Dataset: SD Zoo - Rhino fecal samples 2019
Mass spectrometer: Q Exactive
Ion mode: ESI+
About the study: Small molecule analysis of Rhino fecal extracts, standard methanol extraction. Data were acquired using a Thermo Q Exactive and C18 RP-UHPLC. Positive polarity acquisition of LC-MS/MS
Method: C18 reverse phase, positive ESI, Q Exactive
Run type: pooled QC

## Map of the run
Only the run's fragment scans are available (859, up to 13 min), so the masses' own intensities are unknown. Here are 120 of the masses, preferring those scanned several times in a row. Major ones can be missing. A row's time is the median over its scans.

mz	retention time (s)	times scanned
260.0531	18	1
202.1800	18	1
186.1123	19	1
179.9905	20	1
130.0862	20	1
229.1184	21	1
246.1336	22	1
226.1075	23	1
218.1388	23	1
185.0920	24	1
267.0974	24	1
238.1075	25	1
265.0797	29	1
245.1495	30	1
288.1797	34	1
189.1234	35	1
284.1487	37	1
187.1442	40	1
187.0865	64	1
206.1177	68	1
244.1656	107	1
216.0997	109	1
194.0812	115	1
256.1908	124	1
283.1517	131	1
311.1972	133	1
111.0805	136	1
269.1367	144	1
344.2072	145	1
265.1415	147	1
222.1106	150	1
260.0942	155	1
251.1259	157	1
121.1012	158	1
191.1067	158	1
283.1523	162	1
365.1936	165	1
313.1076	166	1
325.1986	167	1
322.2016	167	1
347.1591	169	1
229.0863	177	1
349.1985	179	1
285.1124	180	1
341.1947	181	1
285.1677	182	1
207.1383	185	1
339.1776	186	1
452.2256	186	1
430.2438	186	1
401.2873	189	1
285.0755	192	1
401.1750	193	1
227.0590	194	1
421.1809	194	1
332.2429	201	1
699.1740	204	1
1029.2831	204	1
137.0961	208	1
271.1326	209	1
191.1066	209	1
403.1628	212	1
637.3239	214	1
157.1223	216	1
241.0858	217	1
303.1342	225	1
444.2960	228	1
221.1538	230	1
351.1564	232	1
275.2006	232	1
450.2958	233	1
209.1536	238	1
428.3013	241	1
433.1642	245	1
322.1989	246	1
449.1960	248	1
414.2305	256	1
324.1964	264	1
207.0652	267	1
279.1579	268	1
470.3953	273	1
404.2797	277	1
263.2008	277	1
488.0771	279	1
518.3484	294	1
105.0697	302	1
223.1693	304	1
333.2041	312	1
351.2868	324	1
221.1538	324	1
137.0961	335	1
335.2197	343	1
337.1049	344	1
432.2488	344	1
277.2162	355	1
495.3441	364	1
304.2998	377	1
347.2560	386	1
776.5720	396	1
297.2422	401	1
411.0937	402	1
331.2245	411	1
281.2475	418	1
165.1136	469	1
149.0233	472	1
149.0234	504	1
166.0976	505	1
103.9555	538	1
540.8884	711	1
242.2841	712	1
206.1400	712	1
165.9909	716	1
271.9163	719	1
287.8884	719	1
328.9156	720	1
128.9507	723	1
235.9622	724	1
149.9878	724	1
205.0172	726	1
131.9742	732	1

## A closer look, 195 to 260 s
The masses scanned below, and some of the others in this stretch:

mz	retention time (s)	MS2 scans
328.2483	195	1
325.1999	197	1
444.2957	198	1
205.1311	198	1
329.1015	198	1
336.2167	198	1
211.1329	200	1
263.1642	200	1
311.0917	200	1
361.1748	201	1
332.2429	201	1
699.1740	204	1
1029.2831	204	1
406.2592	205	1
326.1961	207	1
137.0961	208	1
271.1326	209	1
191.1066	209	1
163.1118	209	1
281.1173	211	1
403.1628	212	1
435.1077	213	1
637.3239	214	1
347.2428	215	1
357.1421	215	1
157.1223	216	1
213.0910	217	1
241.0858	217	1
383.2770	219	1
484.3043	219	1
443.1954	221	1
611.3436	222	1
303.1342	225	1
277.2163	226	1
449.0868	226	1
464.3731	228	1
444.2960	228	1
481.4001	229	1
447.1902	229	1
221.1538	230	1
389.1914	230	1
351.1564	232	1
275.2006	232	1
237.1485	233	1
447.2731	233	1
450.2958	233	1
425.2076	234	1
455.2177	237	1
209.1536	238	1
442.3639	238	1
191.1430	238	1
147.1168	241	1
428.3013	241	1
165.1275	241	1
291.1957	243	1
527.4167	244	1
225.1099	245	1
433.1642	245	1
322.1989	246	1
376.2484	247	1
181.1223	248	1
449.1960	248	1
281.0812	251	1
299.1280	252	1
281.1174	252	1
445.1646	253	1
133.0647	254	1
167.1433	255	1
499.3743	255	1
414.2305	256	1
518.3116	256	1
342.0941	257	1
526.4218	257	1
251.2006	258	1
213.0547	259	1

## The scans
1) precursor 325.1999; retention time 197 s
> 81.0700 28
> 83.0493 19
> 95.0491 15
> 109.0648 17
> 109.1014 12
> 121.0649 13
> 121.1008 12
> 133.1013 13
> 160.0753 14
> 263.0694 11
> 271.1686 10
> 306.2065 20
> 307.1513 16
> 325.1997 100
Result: Tentative composition C18H29O5+. This scan alone may not settle the call. Estimated probability 0.57.
Fragment ions:
- 325.1997 precursor
- 271.1686 C18H23O2+ loss of 3 H2O
- 133.1013 C10H13+
- 121.1008 C9H13+
- 121.0649 C8H9O+
- 109.1014 C8H13+
- 109.0648 C7H9O+
- 95.0491 C6H7O+
- 83.0493 C5H7O+
- 81.0700 C6H9+

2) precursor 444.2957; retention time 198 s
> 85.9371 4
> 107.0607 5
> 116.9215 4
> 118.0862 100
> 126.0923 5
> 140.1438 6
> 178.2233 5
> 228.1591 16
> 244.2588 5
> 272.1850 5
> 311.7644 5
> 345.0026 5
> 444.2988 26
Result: Candidate ion formulas, none certain: C23H42NO7+ 0.55. Under C23H42NO7+: fragment formulas: 272.1850 C14H26NO4+, 228.1591 C12H22NO3+. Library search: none.

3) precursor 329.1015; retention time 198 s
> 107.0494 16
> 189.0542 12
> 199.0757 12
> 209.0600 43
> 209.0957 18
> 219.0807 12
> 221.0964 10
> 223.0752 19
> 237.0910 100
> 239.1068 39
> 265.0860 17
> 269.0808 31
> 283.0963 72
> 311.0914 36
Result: Ion C18H17O6+, likely [M+H]+ of C18H16O6; structure open. Estimated probability 0.96.
Fragment ions:
- 311.0914 C18H15O5+ loss of H2O
- 283.0963 C17H15O4+ loss of CH2O2
- 269.0808 C16H13O4+ loss of C2H4O2
- 265.0860 C17H13O3+ loss of CH2O2 + H2O
- 239.1068 C16H15O2+ loss of C2H2O4
- 237.0910 C16H13O2+ loss of C2H4O4
- 223.0752 C15H11O2+
- 221.0964 C16H13O+
- 219.0807 C16H11O+
- 209.0957 C15H13O+
- 209.0600 C14H9O2+
- 199.0757 C13H11O2+
- 189.0542 C11H9O3+
- 107.0494 C7H7O+

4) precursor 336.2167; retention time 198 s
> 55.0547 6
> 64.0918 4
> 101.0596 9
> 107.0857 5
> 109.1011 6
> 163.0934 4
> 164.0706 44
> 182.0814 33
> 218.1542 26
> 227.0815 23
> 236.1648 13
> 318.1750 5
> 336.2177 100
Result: Composition C19H30NO4+; not identified further. Estimated probability 0.95.
Fragment ions:
- 336.2177 precursor
- 236.1648 C14H22NO2+
- 218.1542 C14H20NO+
- 182.0814 C9H12NO3+
- 164.0706 C9H10NO2+
- 109.1011 C8H13+
- 107.0857 C8H11+
- 101.0596 C5H9O2+
- 55.0547 C4H7+

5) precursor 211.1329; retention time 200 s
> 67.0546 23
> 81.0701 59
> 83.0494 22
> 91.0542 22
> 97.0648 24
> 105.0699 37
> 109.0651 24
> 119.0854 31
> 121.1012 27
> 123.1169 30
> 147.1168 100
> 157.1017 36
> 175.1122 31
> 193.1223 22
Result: Composition C12H19O3+; not identified further. Estimated probability 1.00.
Fragment ions:
- 193.1223 C12H17O2+ loss of H2O
- 175.1122 C12H15O+ loss of 2 H2O
- 157.1017 C12H13+ loss of 3 H2O
- 147.1168 C11H15+ loss of CH2O2 + H2O
- 123.1169 C9H15+ loss of C3H4O3
- 121.1012 C9H13+ loss of C3H6O3
- 119.0854 C9H11+ loss of C3H8O3
- 109.0651 C7H9O+
- 105.0699 C8H9+
- 97.0648 C6H9O+
- 91.0542 C7H7+
- 83.0494 C5H7O+
- 81.0701 C6H9+
- 67.0546 C5H7+

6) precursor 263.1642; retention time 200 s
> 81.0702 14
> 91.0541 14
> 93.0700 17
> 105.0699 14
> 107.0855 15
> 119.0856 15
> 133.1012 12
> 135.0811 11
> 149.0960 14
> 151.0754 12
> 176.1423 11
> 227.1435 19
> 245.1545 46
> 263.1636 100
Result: Composition C16H23O3+; not identified further. Estimated probability 1.00.
Fragment ions:
- 263.1636 precursor
- 245.1545 C16H21O2+ loss of H2O
- 227.1435 C16H19O+ loss of 2 H2O
- 151.0754 C9H11O2+
- 149.0960 C10H13O+
- 135.0811 C9H11O+
- 133.1012 C10H13+
- 119.0856 C9H11+
- 107.0855 C8H11+
- 105.0699 C8H9+
- 93.0700 C7H9+
- 91.0541 C7H7+
- 81.0702 C6H9+

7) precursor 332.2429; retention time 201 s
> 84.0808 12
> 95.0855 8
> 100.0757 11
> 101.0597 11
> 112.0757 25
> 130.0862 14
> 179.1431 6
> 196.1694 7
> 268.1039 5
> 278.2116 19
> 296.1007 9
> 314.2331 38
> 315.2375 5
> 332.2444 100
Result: Ion C17H34NO5+, likely [M+H]+ of C17H33NO5; structure open. Estimated probability 0.95. Class: Fatty Acyls.
Fragment ions:
- 332.2444 precursor
- 314.2331 C17H32NO4+ loss of H2O
- 278.2116 C17H28NO2+ loss of 3 H2O
- 196.1694 C12H22NO+
- 179.1431 C12H19O+
- 130.0862 C6H12NO2+
- 112.0757 C6H10NO+
- 101.0597 C5H9O2+
- 100.0757 C5H10NO+
- 95.0855 C7H11+
- 84.0808 C5H10N+

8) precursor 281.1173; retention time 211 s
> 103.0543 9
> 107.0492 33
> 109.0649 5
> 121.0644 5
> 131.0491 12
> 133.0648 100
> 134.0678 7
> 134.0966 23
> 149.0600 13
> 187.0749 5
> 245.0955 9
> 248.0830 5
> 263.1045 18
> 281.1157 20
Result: Composition C18H17O3+; not identified further. Estimated probability 0.98.
Fragment ions:
- 281.1157 precursor
- 245.0955 C18H13O+ loss of 2 H2O
- 187.0749 C12H11O2+ loss of C6H6O
- 149.0600 C9H9O2+
- 133.0648 C9H9O+
- 131.0491 C9H7O+
- 121.0644 C8H9O+
- 109.0649 C7H9O+
- 107.0492 C7H7O+
- 103.0543 C8H7+

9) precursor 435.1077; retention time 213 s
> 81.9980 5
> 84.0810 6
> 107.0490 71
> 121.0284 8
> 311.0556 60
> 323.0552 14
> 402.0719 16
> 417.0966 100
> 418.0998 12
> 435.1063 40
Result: Composition C24H19O8+; not identified further. Estimated probability 0.97.
Fragment ions:
- 435.1063 precursor
- 417.0966 C24H17O7+ loss of H2O
- 323.0552 C18H11O6+
- 311.0556 C17H11O6+
- 121.0284 C7H5O2+
- 107.0490 C7H7O+

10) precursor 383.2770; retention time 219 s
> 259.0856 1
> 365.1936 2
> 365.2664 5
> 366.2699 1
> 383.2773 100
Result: Ion C20H40NaO5+, likely [M+Na]+ of C20H40O5; structure open. Estimated probability 0.98.
Fragment ions:
- 383.2773 precursor
- 365.2664 C20H38NaO4+ loss of H2O

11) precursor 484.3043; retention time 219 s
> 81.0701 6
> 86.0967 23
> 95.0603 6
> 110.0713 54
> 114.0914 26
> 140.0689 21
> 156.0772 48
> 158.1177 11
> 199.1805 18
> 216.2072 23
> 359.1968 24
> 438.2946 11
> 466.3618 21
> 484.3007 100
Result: Low-mass fragments fit 158.1177 C8H16NO2+, 156.0772 C6H10N3O2+, 114.0914 C6H12NO+, 110.0713 C5H8N3+, 95.0603 C5H7N2+, 86.0967 C5H12N+, 81.0701 C6H9+. Formula: undetermined. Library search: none.

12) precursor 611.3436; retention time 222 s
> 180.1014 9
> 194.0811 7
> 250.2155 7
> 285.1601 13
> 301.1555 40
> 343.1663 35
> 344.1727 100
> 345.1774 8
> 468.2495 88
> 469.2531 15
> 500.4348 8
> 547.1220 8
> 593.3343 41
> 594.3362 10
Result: Ion C33H47N4O7+, likely [M+H]+ of C33H46N4O7; structure open. Estimated probability 0.95.
Fragment ions:
- 593.3343 C33H45N4O6+ loss of H2O
- 468.2495 C26H34N3O5+
- 344.1727 C19H24N2O4+•
- 343.1663 C19H23N2O4+
- 301.1555 C17H21N2O3+
- 285.1601 C17H21N2O2+
- 194.0811 C10H12NO3+
- 180.1014 C10H14NO2+

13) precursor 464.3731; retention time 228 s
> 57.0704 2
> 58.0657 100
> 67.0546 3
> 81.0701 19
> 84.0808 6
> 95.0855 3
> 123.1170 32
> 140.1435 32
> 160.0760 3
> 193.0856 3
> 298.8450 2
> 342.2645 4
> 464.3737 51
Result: Composition C28H50NO4+; not identified further. Estimated probability 0.99.
Fragment ions:
- 464.3737 precursor
- 140.1435 C9H18N+
- 123.1170 C9H15+
- 84.0808 C5H10N+
- 81.0701 C6H9+
- 58.0657 C3H8N+

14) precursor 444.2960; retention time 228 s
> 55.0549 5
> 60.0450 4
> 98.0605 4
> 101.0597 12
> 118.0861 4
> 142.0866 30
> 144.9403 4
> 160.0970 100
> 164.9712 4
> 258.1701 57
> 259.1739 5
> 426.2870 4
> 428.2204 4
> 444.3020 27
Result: Tentative composition C23H42NO7+. Estimated probability 0.82.
Fragment ions:
- 258.1701 C13H24NO4+
- 160.0970 C7H14NO3+
- 142.0866 C7H12NO2+
- 118.0861 C5H12NO2+
- 101.0597 C5H9O2+
- 98.0605 C5H8NO+
- 60.0450 C2H6NO+
- 55.0549 C4H7+

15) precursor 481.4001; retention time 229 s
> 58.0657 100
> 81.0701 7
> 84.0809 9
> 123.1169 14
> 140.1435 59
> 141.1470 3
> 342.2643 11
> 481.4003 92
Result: [M+H]+ of Bis(2,2,6,6-tetramethyl-4-piperidyl)sebacate (C28H52N2O4); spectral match. CC1(C)CC(OC(=O)CCCCCCCCC(=O)OC2CC(C)(C)NC(C)(C)C2)CC(C)(C)N1.
Fragment ions:
- 481.4003 precursor
- 342.2643 C19H36NO4+ (piece *OC(=O)CCCCCCCCC(=O)OC1CC(C)(C)NC(C)(C)C1)
- 140.1435 C9H18N+ (piece *C1CC(C)(C)NC(C)(C)C1)
- 123.1169 C9H15+
- 84.0809 C5H10N+ tetrahydropyridinium (piperidine type)
- 81.0701 C6H9+
- 58.0657 C3H8N+

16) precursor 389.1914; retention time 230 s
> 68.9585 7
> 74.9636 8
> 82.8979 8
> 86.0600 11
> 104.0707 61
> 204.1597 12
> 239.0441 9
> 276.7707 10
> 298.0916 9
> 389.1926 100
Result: Low-mass fragments fit 104.0707 C4H10NO2+, 86.0600 C4H8NO+. Formula: undetermined. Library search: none.

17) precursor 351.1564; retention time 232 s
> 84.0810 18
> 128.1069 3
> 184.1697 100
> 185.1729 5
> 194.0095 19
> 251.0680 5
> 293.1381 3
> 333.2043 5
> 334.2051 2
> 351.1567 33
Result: Ion C18H27N2OS2+, likely [M+H]+ of C18H26N2OS2; structure open. Estimated probability 0.91.
Fragment ions:
- 351.1567 precursor
- 251.0680 C12H15N2S2+
- 194.0095 C9H8NS2+
- 184.1697 C11H22NO+
- 84.0810 C5H10N+
Possible structures for C18H26N2OS2 [M+H]+ (probability):
- CC1(C)CC(O)CC(C)(C)N1CCSc1nc2ccccc2s1 (in silico): 0.21
- not listed: 0.79

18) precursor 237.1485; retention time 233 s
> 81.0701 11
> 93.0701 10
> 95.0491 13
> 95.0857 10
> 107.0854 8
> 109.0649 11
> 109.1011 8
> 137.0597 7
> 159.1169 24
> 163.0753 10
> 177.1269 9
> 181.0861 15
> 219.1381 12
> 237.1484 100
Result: Ion C14H21O3+, likely [M+H]+ of C14H20O3; structure open. Estimated probability 0.86.
Fragment ions:
- 237.1484 precursor
- 219.1381 C14H19O2+ loss of H2O
- 181.0861 C10H13O3+ loss of C4H8
- 177.1269 C12H17O+ loss of C2H4O2
- 163.0753 C10H11O2+ loss of C4H10O
- 159.1169 C12H15+ loss of C2H6O3
- 137.0597 C8H9O2+
- 109.1011 C8H13+
- 109.0649 C7H9O+
- 107.0854 C8H11+
- 95.0857 C7H11+
- 95.0491 C6H7O+
- 93.0701 C7H9+
- 81.0701 C6H9+

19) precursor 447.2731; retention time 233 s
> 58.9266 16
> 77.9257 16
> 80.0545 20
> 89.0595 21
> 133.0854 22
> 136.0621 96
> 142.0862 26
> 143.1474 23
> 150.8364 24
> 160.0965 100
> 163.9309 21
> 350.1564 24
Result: Low-mass fragments fit 160.0965 C7H14NO3+, 142.0862 C7H12NO2+, 136.0621 C5H6N5+, 89.0595 C4H9O2+. Formula: undetermined. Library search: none.

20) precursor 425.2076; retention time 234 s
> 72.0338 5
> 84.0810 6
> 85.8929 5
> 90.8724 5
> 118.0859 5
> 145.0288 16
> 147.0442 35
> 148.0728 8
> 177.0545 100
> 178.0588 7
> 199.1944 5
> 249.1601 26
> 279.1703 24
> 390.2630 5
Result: Ion C24H29N2O5+, likely [M+H]+ of C24H28N2O5; structure open. Estimated probability 0.97.
Fragment ions:
- 279.1703 C15H23N2O3+
- 249.1601 C14H21N2O2+
- 177.0545 C10H9O3+
- 147.0442 C9H7O2+
- 145.0288 C9H5O2+
- 118.0859 C5H12NO2+
- 84.0810 C5H10N+
Possible structures for C24H28N2O5 [M+H]+ (probability):
- COc1cc(C=CC(=O)NCCCCCNC(=O)C=Cc2ccc(O)cc2)ccc1O (in silico): 0.22
- not listed: 0.78

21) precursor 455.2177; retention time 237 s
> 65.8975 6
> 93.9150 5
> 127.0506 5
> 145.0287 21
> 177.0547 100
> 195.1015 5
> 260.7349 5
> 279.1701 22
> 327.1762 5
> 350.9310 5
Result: Ion C25H31N2O6+, likely [M+H]+ of C25H30N2O6; structure open. Estimated probability 0.97.
Fragment ions:
- 279.1701 C15H23N2O3+
- 195.1015 C11H15O3+
- 177.0547 C10H9O3+
- 145.0287 C9H5O2+
- 127.0506 C5H7N2O2+
Possible structures for C25H30N2O6 [M+H]+ (probability):
- COc1cc(C=CC(=O)NCCCCCNC(=O)C=Cc2ccc(O)c(OC)c2)ccc1O (in silico): 0.21
- not listed: 0.79

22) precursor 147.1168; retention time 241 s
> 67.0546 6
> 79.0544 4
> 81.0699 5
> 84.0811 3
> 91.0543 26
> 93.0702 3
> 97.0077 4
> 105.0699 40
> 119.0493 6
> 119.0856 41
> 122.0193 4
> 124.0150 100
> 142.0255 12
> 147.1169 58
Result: Composition C11H15+; not identified further.

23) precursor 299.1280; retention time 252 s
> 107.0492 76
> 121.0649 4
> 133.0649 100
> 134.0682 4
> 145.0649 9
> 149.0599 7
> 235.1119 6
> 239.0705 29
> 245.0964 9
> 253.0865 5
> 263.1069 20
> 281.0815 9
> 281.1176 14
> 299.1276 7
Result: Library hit: Enterolactone; C18H18O4; [M+H]+; O=C1OCC(Cc2cccc(O)c2)C1Cc1cccc(O)c1.
Fragment ions:
- 299.1276 precursor
- 281.1176 C18H17O3+ loss of H2O
- 263.1069 C18H15O2+ loss of 2 H2O
- 245.0964 C18H13O+ loss of 3 H2O
- 235.1119 C17H15O+ loss of CH2O2 + H2O
- 149.0599 C9H9O2+
- 145.0649 C10H9O+
- 133.0649 C9H9O+
- 121.0649 C8H9O+
- 107.0492 C7H7O+ (piece *Cc1cccc(O)c1)

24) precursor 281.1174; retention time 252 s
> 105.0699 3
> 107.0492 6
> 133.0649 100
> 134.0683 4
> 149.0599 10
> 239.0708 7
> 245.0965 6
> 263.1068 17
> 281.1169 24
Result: Comes out with scan 23, and together they fit one molecule, C18H18O4, as [M+H]+ there and [M+H-H2O]+ here. The ion is then C18H17O3+.
Fragment ions:
- 281.1169 precursor
- 263.1068 C18H15O2+ loss of H2O
- 245.0965 C18H13O+ loss of 2 H2O
- 239.0708 C15H11O3+ loss of C3H6
- 149.0599 C9H9O2+
- 133.0649 C9H9O+
- 107.0492 C7H7O+

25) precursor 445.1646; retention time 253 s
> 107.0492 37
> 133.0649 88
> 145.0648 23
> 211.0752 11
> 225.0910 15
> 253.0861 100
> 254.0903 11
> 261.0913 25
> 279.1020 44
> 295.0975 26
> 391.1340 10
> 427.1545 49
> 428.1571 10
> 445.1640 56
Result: Composition C27H25O6+; not identified further. Estimated probability 0.99.
Fragment ions:
- 445.1640 precursor
- 427.1545 C27H23O5+ loss of H2O
- 391.1340 C27H19O3+ loss of 3 H2O
- 295.0975 C18H15O4+
- 279.1020 C18H15O3+
- 261.0913 C18H13O2+
- 253.0861 C16H13O3+
- 225.0910 C15H13O2+
- 211.0752 C14H11O2+
- 145.0648 C10H9O+
- 133.0649 C9H9O+
- 107.0492 C7H7O+

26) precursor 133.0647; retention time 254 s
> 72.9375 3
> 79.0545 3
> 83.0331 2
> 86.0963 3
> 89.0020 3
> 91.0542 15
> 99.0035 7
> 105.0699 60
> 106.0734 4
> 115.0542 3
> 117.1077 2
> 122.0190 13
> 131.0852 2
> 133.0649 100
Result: Composition C9H9O+; not identified further. Estimated probability 1.00.
Fragment ions:
- 133.0649 precursor
- 115.0542 C9H7+ loss of H2O
- 105.0699 C8H9+ loss of CO
- 91.0542 C7H7+ loss of C2H2O
- 79.0545 C6H7+ loss of C3H2O

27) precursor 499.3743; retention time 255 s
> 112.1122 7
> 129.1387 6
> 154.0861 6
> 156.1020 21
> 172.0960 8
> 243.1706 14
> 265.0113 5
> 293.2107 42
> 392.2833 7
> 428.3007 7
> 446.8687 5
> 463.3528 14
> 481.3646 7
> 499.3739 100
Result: Composition C27H51N2O6+; not identified further. Estimated probability 0.95. Class: Fatty Acyls.
Fragment ions:
- 499.3739 precursor
- 481.3646 C27H49N2O5+ loss of H2O
- 463.3528 C27H47N2O4+ loss of 2 H2O
- 428.3007 C23H42NO6+ loss of C4H9N
- 293.2107 C18H29O3+
- 243.1706 C12H23N2O3+
- 172.0960 C8H14NO3+
- 156.1020 C8H14NO2+
- 154.0861 C8H12NO2+
- 129.1387 C7H17N2+
- 112.1122 C7H14N+

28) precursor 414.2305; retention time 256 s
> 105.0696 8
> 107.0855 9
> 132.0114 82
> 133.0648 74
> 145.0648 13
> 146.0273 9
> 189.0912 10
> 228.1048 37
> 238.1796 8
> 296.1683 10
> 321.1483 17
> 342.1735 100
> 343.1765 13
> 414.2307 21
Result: Composition C21H36NO5S+; not identified further. This scan alone may not settle the call. Estimated probability 0.91.
Fragment ions:
- 414.2307 precursor
- 342.1735 C17H28NO4S+ loss of C4H8O
- 296.1683 C16H26NO2S+
- 238.1796 C14H24NO2+
- 228.1048 C11H18NO2S+
- 189.0912 C12H13O2+
- 146.0273 C5H8NO2S+
- 145.0648 C10H9O+
- 133.0648 C9H9O+
- 132.0114 C4H6NO2S+
- 107.0855 C8H11+
- 105.0696 C8H9+

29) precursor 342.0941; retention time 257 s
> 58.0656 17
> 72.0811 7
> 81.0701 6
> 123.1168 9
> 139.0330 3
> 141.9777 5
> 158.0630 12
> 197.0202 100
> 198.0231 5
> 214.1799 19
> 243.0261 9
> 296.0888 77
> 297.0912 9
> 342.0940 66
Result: Ion C14H20N3O3S2+, likely [M+H]+ of C14H19N3O3S2; structure open. Estimated probability 0.95.
Fragment ions:
- 342.0940 precursor
- 296.0888 C13H18N3OS2+ loss of CH2O2
- 243.0261 C9H11N2O2S2+ loss of C5H9NO
- 197.0202 C8H9N2S2+
- 158.0630 C7H12NOS+
- 141.9777 C5H4NS2+
- 123.1168 C9H15+
- 81.0701 C6H9+
- 72.0811 C4H10N+
- 58.0656 C3H8N+
Possible structures for C14H19N3O3S2 [M+H]+ (probability):
- CCc1nc(C2=NC(C(=O)NC(C(=O)O)C(C)C)CS2)cs1 (in silico): 0.11
- not listed: 0.89

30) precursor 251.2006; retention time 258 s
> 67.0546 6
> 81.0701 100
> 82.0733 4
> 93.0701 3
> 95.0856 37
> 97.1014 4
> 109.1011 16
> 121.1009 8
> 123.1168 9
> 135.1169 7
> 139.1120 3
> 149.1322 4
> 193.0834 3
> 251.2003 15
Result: Ion C16H27O2+, likely [M+H]+ of C16H26O2; structure open. Estimated probability 0.72.
Fragment ions:
- 251.2003 precursor
- 149.1322 C11H17+
- 135.1169 C10H15+
- 123.1168 C9H15+
- 121.1009 C9H13+
- 109.1011 C8H13+
- 97.1014 C7H13+
- 95.0856 C7H11+
- 81.0701 C6H9+
- 67.0546 C5H7+

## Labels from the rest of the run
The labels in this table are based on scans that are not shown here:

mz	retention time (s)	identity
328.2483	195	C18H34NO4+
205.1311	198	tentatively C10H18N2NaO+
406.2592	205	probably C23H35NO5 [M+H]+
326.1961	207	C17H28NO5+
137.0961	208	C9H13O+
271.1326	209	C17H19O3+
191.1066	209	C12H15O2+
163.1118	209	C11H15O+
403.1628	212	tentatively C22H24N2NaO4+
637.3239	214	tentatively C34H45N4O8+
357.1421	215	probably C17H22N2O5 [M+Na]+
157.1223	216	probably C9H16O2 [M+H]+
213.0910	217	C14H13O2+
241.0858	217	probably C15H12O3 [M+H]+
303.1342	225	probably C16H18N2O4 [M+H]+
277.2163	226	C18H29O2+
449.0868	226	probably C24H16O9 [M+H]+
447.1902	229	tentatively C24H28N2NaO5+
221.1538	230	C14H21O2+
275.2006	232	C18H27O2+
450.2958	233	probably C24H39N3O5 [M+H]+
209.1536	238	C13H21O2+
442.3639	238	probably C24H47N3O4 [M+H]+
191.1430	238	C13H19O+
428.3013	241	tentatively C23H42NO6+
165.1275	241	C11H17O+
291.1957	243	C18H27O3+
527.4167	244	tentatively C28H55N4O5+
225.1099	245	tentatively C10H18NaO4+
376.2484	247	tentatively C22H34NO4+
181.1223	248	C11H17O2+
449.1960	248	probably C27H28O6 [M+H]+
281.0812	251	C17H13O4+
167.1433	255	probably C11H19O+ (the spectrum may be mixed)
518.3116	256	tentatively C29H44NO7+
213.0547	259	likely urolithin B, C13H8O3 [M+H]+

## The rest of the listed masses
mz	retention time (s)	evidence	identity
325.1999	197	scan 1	tentatively C18H29O5+
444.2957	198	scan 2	not assigned
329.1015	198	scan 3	probably C18H16O6 [M+H]+
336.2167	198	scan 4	C19H30NO4+
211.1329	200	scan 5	C12H19O3+
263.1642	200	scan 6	C16H23O3+
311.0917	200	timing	probably [M+H-H2O]+ of the molecule that gives 329.1015 (C18H16O6)
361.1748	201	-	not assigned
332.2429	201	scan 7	probably C17H33NO5 [M+H]+
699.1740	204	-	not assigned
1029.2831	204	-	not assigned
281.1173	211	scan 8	C18H17O3+
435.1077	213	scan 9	C24H19O8+
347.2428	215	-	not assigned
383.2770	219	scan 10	probably C20H40O5 [M+Na]+
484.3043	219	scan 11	not assigned
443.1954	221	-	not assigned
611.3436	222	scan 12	probably C33H46N4O7 [M+H]+
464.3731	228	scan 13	C28H50NO4+
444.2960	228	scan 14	tentatively C23H42NO7+
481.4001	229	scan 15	putatively Bis(2,2,6,6-tetramethyl-4-piperidyl)sebacate, C28H52N2O4 [M+H]+, usually a lab contaminant
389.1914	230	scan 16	not assigned
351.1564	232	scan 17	probably C18H26N2OS2 [M+H]+
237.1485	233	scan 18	probably C14H20O3 [M+H]+
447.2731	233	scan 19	not assigned
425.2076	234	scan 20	probably C24H28N2O5 [M+H]+
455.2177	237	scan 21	probably C25H30N2O6 [M+H]+
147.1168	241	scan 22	probably C11H15+
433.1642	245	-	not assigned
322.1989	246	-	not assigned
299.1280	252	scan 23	putatively Enterolactone, C18H18O4 [M+H]+
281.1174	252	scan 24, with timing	probably [M+H-H2O]+ of the molecule that gives 299.1280 (putatively Enterolactone)
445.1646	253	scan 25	C27H25O6+
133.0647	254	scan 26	C9H9O+
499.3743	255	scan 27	C27H51N2O6+
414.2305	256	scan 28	probably C21H36NO5S+
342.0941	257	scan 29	probably C14H19N3O3S2 [M+H]+
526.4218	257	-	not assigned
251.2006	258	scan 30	probably C16H26O2 [M+H]+

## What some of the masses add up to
- At 198 s, 2 masses probably come from one molecule, C18H16O6: 329.1015 [M+H]+ and 311.0917 [M+H-H2O]+.
- At 252 s, 2 masses probably come from one molecule, putatively Enterolactone (C18H18O4): 299.1280 [M+H]+ and 281.1174 [M+H-H2O]+.